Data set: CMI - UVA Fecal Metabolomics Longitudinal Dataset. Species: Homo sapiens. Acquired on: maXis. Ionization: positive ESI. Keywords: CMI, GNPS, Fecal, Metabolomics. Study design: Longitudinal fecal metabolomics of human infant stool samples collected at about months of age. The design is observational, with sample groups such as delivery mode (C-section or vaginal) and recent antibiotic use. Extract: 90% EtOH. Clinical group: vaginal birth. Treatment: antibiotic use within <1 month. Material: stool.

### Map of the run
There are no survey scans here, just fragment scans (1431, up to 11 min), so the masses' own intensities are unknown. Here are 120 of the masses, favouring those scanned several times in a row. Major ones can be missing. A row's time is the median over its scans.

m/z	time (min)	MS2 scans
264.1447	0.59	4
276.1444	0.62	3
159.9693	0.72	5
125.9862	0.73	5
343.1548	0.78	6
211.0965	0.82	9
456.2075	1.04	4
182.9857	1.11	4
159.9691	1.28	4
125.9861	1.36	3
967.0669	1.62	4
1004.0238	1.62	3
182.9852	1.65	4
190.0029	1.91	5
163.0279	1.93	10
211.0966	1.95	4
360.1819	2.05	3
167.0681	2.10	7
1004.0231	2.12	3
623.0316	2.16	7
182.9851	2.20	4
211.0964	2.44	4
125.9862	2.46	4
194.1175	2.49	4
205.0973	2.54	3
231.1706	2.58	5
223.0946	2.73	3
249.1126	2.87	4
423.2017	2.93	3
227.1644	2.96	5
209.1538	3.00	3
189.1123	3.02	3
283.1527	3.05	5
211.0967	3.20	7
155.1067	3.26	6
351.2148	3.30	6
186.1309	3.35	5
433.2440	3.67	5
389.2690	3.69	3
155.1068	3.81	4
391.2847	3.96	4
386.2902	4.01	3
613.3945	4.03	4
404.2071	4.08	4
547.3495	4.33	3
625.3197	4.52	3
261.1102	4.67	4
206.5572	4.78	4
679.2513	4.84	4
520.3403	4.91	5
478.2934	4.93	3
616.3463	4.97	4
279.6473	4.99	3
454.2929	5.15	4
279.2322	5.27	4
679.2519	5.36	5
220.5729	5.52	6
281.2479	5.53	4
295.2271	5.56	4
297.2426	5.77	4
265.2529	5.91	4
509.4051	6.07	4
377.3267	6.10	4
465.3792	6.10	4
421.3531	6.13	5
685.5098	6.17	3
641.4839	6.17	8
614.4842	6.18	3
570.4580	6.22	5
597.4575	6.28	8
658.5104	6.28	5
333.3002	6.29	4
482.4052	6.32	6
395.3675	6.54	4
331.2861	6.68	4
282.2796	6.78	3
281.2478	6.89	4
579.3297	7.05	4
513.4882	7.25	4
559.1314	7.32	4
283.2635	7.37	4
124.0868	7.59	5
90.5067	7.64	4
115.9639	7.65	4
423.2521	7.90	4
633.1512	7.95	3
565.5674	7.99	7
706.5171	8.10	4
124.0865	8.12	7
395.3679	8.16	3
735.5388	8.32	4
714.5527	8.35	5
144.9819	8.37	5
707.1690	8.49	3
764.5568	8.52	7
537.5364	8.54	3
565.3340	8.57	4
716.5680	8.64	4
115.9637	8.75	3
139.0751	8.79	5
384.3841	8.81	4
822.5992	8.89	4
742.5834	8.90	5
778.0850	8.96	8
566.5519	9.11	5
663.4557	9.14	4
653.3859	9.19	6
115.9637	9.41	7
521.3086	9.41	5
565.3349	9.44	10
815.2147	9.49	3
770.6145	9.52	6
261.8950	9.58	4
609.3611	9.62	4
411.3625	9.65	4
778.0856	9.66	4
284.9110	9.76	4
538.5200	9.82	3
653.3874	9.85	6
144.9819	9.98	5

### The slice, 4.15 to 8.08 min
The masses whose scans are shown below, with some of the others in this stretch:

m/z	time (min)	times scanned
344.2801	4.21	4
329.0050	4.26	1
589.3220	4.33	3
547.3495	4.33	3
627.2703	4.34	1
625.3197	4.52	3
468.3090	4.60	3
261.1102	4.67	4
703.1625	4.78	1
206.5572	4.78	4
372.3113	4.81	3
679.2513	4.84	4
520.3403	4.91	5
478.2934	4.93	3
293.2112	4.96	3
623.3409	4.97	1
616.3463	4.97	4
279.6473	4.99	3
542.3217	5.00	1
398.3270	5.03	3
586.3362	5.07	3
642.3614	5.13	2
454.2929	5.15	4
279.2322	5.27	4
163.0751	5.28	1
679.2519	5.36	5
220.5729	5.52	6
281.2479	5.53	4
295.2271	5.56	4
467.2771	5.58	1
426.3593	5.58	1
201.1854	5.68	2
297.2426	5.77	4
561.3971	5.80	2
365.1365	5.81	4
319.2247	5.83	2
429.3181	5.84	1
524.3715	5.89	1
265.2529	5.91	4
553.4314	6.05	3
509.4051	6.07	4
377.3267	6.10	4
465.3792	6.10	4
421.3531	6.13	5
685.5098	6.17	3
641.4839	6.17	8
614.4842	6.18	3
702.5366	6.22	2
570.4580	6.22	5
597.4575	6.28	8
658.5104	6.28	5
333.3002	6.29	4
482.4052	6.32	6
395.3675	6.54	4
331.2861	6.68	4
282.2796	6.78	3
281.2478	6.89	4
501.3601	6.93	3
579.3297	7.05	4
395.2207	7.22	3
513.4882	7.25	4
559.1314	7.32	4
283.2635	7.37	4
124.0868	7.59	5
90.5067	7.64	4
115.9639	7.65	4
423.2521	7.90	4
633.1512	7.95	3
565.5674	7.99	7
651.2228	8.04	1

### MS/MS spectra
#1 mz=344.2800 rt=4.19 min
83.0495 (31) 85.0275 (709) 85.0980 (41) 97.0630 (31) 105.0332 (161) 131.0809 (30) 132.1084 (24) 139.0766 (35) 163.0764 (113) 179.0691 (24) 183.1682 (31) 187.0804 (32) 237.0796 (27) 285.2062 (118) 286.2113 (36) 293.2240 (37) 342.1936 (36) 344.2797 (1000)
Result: The ion is C19H38NO4+. Confidence 1.00. Class: Fatty Acyls.
Assigned peaks:
  344.2797 = C19H38NO4+ precursor
  285.2062 = C16H29O4+ loss of C3H9N
  105.0332 = C7H5O+
  85.0275 = C4H5O2+
  83.0495 = C5H7O+

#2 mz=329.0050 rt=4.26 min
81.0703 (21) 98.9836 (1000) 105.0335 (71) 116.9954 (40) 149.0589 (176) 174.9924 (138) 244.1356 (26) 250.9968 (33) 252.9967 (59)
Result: Ion formula probably C9H19Cl3O4P+. The selected precursor is its M+2 isotope peak. Confidence 0.75.

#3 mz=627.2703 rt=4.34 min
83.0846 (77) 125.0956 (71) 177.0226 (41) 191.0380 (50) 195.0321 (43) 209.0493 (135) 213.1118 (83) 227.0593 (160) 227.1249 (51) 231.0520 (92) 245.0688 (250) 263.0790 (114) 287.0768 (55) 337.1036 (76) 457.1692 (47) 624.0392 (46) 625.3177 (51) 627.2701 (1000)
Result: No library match. Formula: undetermined. Fragments with one fitting formula: 125.0956 C8H13O+.

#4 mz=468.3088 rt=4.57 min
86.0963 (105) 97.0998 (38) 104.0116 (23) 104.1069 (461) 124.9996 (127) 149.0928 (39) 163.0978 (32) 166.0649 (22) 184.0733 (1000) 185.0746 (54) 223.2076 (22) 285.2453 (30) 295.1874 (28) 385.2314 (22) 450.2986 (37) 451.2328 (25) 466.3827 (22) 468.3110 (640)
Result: Level 3: LPC 14:0 | C22H46NO7P | [M+H]+. The spectrum gives chain length, not branching or attachment site.
Assigned peaks:
  468.3110 = C22H47NO7P+ precursor
  184.0733 = C5H15NO4P+
  124.9996 = C2H6O4P+
  104.1069 = C5H14NO+
  86.0963 = C5H12N+

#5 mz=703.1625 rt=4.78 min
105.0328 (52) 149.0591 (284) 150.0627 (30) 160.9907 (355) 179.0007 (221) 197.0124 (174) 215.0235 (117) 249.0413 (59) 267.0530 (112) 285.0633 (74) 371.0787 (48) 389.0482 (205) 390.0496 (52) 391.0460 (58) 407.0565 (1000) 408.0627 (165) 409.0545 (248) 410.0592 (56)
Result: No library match. Ranked ion formulas (unconfirmed): C29H33F2N2O14S+, score 0.65; C23H37N4O17P2+, score 0.35. Assuming C29H33F2N2O14S+: fragments: 285.0633 C9H17O8S+, 267.0530 C9H15O7S+, 249.0413 C6H11F2O8+, 179.0007 C5H7O5S+, 149.0591 C9H9O2+, 105.0328 C7H5O+.

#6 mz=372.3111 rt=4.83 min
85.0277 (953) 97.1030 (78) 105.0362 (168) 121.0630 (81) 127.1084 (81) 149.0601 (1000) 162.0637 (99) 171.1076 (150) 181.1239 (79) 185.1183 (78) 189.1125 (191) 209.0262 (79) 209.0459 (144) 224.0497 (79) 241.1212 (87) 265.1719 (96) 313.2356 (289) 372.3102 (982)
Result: The ion is C21H42NO4+. Confidence 0.93. Class: Fatty Acyls.
Assigned peaks:
  372.3102 = C21H42NO4+ precursor
  189.1125 = C9H17O4+
  149.0601 = C9H9O2+
  85.0277 = C4H5O2+

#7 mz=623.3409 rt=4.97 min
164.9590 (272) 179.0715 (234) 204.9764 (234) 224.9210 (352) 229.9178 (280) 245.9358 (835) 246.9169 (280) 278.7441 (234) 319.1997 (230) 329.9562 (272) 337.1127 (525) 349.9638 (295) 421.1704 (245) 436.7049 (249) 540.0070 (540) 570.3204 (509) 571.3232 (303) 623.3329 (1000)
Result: Ion formula probably C29H47N6O9+. This spectrum alone may not be enough to confirm it.

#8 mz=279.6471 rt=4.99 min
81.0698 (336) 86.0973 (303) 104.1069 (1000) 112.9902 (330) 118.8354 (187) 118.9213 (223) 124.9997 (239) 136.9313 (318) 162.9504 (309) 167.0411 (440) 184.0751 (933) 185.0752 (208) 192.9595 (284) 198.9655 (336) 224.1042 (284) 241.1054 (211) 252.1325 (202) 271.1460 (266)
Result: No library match. Formula: undetermined.

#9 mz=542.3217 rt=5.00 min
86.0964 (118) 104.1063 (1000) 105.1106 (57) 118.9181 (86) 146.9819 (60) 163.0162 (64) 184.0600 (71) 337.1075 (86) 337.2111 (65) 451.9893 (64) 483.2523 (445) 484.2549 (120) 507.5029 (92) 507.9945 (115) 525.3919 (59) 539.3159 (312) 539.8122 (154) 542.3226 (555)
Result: Tentatively the lipid LPC 18:2 (C26H50NO7P, [M+Na]+).

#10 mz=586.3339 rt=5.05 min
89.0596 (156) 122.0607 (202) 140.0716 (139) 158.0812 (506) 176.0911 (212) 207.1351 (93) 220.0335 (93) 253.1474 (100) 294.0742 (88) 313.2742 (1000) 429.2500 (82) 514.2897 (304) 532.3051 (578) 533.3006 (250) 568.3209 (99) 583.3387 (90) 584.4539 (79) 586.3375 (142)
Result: C26H53NO11P+; most likely C26H52NO11P as [M+H]+. No structure assigned. This scan alone may not settle the call. Confidence 0.72.
Assigned peaks:
  586.3375 = C26H53NO11P+ precursor
  313.2742 = C19H37O3+
  294.0742 = C10H17NO7P+
  176.0911 = C7H14NO4+
  158.0812 = C7H12NO3+
  122.0607 = C7H8NO+
  89.0596 = C4H9O2+

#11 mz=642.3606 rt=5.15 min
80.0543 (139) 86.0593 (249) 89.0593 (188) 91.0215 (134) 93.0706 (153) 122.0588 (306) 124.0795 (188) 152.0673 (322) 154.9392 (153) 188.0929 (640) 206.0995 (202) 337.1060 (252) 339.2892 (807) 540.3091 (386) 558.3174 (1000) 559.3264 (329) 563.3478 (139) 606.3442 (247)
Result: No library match. Formula: undetermined. Fragments with one fitting formula: 89.0593 C4H9O2+.

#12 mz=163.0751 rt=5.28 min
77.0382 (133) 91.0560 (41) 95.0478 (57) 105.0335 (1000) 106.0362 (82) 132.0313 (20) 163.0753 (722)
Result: C10H11O2+; most likely C10H10O2 as [M+H]+. No structure assigned. This scan alone may not settle the call. Confidence 0.90.
Assigned peaks:
  163.0753 = C10H11O2+ precursor
  105.0335 = C7H5O+ loss of C3H6O
  77.0382 = C6H5+ loss of C4H6O2

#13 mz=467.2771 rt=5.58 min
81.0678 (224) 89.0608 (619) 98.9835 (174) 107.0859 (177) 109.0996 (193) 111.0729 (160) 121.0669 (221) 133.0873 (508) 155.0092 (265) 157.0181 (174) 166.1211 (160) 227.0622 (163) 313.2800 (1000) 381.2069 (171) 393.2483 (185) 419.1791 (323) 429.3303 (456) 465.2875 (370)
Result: The ion is C22H44O8P+. This ion alone may not settle the call. Some main peaks are unassigned, so the spectrum may be mixed.

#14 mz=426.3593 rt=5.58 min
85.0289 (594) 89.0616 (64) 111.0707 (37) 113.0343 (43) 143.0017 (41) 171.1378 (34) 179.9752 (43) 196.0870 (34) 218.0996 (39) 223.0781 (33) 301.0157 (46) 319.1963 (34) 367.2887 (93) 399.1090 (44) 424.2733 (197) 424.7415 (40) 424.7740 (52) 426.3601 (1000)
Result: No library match. Formula: undetermined. Fragments with one fitting formula: 171.1378 C10H19O2+, 113.0343 C4H5N2O2+, 85.0289 C4H5O2+.

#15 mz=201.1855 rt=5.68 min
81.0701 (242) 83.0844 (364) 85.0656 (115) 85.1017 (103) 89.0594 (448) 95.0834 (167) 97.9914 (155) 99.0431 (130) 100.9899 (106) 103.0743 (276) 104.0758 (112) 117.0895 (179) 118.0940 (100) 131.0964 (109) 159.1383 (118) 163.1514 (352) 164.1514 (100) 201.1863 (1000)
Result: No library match. Formula: undetermined. Mass differences fit C3H6 to 159.1383. Fragments with one fitting formula: 159.1383 C9H19O2+, 89.0594 C4H9O2+.

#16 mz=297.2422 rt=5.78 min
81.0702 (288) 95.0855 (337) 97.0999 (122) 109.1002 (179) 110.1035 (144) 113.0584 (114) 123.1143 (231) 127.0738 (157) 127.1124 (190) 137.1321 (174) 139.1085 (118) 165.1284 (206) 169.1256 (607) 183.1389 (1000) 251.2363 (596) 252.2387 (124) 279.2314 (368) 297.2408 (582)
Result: The ion is C18H33O3+. This scan alone may not settle the call.

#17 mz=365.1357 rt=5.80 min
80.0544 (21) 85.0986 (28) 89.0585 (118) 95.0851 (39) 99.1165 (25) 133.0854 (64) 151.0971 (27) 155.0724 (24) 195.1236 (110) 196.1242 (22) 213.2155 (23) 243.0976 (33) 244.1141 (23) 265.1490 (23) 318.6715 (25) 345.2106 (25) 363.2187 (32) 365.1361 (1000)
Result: The ion is C20H22NaO5+. This ion alone may not settle the call.

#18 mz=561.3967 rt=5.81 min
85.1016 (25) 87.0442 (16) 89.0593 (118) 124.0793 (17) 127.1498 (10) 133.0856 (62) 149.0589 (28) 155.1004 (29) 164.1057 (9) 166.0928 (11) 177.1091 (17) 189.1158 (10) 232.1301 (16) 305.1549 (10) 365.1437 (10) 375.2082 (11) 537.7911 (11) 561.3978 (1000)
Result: C28H58NaO9+; most likely C28H58O9 as [M+Na]+. No structure assigned. Confidence 0.88.
Assigned peaks:
  561.3978 = C28H58NaO9+ precursor
  149.0589 = C9H9O2+
  133.0856 = C6H13O3+
  89.0593 = C4H9O2+
  87.0442 = C4H7O2+
  85.1016 = C6H13+
Candidates for C28H58O9 [M+Na]+, with the chance of each:
  Octaethylene glycol monododecyl ether, CCCCCCCCCCCCOCCOCCOCCOCCOCCOCCOCCOCCO, p=46%
  none of these, p=54%

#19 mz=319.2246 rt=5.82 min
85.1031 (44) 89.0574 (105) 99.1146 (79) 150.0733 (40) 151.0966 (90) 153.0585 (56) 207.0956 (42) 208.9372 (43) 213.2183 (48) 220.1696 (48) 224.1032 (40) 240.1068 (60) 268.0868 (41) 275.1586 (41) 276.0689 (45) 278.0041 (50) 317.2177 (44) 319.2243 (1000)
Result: The ion is C18H32NaO3+. This ion alone may not settle the call.

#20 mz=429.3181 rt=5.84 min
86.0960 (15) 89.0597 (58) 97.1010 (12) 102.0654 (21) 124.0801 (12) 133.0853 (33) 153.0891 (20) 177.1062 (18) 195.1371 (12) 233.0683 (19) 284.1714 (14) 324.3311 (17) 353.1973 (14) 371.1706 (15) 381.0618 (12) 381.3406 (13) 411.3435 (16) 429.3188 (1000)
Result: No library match. Formula: undetermined. Fragments with one fitting formula: 133.0853 C6H13O3+, 97.1010 C7H13+, 89.0597 C4H9O2+, 86.0960 C5H12N+.

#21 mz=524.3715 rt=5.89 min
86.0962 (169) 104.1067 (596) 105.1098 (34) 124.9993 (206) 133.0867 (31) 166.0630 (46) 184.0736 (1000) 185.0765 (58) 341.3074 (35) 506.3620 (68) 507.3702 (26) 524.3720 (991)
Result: Level 3: LPC 18:0 | C26H54NO7P | [M+H]+.
Assigned peaks:
  524.3720 = C26H55NO7P+ precursor
  184.0736 = C5H15NO4P+
  166.0630 = C5H13NO3P+
  124.9993 = C2H6O4P+
  104.1067 = C5H14NO+
  86.0962 = C5H12N+

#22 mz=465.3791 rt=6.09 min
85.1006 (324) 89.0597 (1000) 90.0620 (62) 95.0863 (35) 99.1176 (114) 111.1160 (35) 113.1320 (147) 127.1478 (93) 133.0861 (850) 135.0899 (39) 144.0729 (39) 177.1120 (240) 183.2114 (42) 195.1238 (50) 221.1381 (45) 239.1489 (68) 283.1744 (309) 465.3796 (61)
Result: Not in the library, but it fragments like Laureth-5 (CCCCCCCCCCCCOCCOCCOCCOCCOCCO) offset by +58.0419 = +C3H6O. (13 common, 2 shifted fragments) Formula C25H52O7, [M+H]+. The scaffold is a hypothesis.
Assigned peaks:
  465.3796 = C25H53O7+ precursor
  239.1489 = C10H23O6+
  127.1478 = C9H19+
  113.1320 = C8H17+
  111.1160 = C8H15+
  99.1176 = C7H15+
  85.1006 = C6H13+

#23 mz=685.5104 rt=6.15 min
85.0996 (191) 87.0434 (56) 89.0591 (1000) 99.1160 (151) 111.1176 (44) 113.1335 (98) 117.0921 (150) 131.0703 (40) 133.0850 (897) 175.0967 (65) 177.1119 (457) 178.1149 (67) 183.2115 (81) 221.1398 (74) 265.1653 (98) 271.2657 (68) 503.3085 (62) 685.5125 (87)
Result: Tentatively CCCCCCCCCCCCCOCCOCCOCCOCCOCCOCCOCCOCCOCCOCCOCCO or a related isomer (C35H72O12, [M+H]+). Confidence 0.51. Class: Organooxygen compounds.
Assigned peaks:
  685.5125 = C35H73O12+ precursor
  177.1119 = C8H17O4+
  175.0967 = C8H15O4+
  133.0850 = C6H13O3+
  131.0703 = C6H11O3+
  111.1176 = C8H15+
  99.1160 = C7H15+
  89.0591 = C4H9O2+
  87.0434 = C4H7O2+
Candidates for C35H72O12 [M+H]+, with the chance of each:
  CCCCCCCCCCCCCOCCOCCOCCOCCOCCOCCOCCOCCOCCOCCOCCO, p=37%
  CC(C)CCCCCCCCCCOCCOCCOCCOCCOCCOCCOCCOCCOCCOCCOCCO, p=4%
  none of these, p=59%

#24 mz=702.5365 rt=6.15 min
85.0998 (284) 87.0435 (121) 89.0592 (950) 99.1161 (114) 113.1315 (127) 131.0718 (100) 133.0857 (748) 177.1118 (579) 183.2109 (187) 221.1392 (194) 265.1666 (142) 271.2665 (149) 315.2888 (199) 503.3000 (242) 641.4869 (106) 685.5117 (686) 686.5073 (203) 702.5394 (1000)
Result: Comes out with scan 23, and together they fit one molecule, C35H72O12, as [M+H]+ there and [M+NH4]+ here. Tentatively CCCCCCCCCCCCCOCCOCCOCCOCCOCCOCCOCCOCCOCCOCCOCCO or a related isomer (C35H72O12, [M+NH4]+). Confidence 0.52. Class: Organooxygen compounds.
Assigned peaks:
  702.5394 = C35H76NO12+ precursor
  315.2888 = C19H39O3+
  265.1666 = C15H23NO3+•
  183.2109 = C13H27+
  177.1118 = C8H17O4+
  133.0857 = C6H13O3+
  113.1315 = C8H17+
  99.1161 = C7H15+
  89.0592 = C4H9O2+
  87.0435 = C4H7O2+
Candidates for C35H72O12 [M+NH4]+, with the chance of each:
  CCCCCCCCCCCCCOCCOCCOCCOCCOCCOCCOCCOCCOCCOCCOCCO, p=41%
  CC(C)CCCCCCCCCCOCCOCCOCCOCCOCCOCCOCCOCCOCCOCCOCCO, p=7%
  none of these, p=52%

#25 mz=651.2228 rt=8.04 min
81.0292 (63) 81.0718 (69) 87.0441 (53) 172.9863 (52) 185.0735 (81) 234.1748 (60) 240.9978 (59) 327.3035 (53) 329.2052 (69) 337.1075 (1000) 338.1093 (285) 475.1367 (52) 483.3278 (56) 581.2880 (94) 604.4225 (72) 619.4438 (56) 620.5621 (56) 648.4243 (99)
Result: Ion formula probably C36H36NaO10+. This scan alone may not settle the call. Confidence 0.87.
Assigned peaks:
  337.1075 = C20H17O5+
  240.9978 = C9H5O8+
  87.0441 = C4H7O2+

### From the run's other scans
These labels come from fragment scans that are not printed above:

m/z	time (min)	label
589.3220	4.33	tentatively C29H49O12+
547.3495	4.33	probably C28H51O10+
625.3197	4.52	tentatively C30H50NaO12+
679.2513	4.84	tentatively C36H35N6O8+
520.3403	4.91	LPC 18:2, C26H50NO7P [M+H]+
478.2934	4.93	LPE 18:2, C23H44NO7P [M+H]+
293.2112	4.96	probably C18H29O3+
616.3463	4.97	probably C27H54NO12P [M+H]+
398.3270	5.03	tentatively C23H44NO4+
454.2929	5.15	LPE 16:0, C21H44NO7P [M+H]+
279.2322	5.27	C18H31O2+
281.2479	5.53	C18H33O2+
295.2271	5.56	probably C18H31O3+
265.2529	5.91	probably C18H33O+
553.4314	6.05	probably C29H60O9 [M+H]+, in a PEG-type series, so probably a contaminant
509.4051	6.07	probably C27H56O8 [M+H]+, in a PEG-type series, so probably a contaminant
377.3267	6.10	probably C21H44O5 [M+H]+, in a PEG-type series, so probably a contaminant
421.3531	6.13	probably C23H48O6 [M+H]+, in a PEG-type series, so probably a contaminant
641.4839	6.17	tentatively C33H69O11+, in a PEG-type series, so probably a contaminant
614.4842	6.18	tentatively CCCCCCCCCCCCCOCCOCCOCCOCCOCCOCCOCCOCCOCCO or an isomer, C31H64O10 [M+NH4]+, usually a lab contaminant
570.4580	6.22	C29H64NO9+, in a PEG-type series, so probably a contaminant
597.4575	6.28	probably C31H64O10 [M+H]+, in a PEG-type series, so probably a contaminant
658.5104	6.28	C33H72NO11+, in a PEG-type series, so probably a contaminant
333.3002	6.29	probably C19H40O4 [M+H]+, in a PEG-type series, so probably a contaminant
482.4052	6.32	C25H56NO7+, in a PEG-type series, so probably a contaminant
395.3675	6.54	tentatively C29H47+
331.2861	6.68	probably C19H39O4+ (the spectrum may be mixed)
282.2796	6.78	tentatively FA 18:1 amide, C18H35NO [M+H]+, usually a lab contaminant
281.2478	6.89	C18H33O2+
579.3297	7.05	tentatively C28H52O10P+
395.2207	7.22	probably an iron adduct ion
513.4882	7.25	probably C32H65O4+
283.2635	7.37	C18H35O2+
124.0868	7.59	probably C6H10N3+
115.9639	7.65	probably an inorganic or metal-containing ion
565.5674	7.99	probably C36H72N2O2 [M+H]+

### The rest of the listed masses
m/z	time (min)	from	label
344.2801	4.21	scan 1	C19H38NO4+
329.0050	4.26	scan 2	perhaps an isotope peak of C9H19Cl3O4P+
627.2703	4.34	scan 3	unknown
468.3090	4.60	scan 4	LPC 14:0, C22H46NO7P [M+H]+
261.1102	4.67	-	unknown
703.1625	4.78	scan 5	unknown
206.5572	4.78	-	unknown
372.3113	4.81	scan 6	C21H42NO4+
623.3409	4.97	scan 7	tentatively C29H47N6O9+
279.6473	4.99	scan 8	unknown
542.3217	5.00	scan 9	tentatively LPC 18:2, C26H50NO7P [M+Na]+
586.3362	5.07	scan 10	probably C26H52NO11P [M+H]+
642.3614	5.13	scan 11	unknown
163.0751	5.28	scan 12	probably C10H10O2 [M+H]+
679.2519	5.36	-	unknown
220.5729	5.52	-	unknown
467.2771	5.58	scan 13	probably C22H44O8P+ (the spectrum may be mixed)
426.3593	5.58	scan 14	unknown
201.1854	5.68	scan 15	unknown
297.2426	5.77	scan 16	probably C18H33O3+
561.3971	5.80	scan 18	probably C28H58O9 [M+Na]+
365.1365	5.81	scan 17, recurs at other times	probably C20H22NaO5+ (perhaps background, or a peak's tail)
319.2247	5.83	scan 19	probably C18H32NaO3+
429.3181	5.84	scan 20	unknown
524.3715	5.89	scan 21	LPC 18:0, C26H54NO7P [M+H]+
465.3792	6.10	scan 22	probably C25H52O7 [M+H]+, in a PEG-type series, so probably a contaminant
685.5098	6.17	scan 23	tentatively CCCCCCCCCCCCCOCCOCCOCCOCCOCCOCCOCCOCCOCCOCCOCCO or an isomer, C35H72O12 [M+H]+, usually a lab contaminant
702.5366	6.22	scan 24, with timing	probably [M+NH4]+ of the molecule that gives 685.5098 (C35H72O12), usually a lab contaminant
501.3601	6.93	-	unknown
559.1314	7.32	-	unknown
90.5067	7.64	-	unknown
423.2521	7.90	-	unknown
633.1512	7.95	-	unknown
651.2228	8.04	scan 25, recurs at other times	tentatively C36H36NaO10+ (perhaps background, or a peak's tail)

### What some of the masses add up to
- At 6.17 min, 2 masses probably come from one molecule, tentatively CCCCCCCCCCCCCOCCOCCOCCOCCOCCOCCOCCOCCOCCOCCOCCO or an isomer (C35H72O12), usually a lab contaminant: 685.5098 [M+H]+ and 702.5366 [M+NH4]+.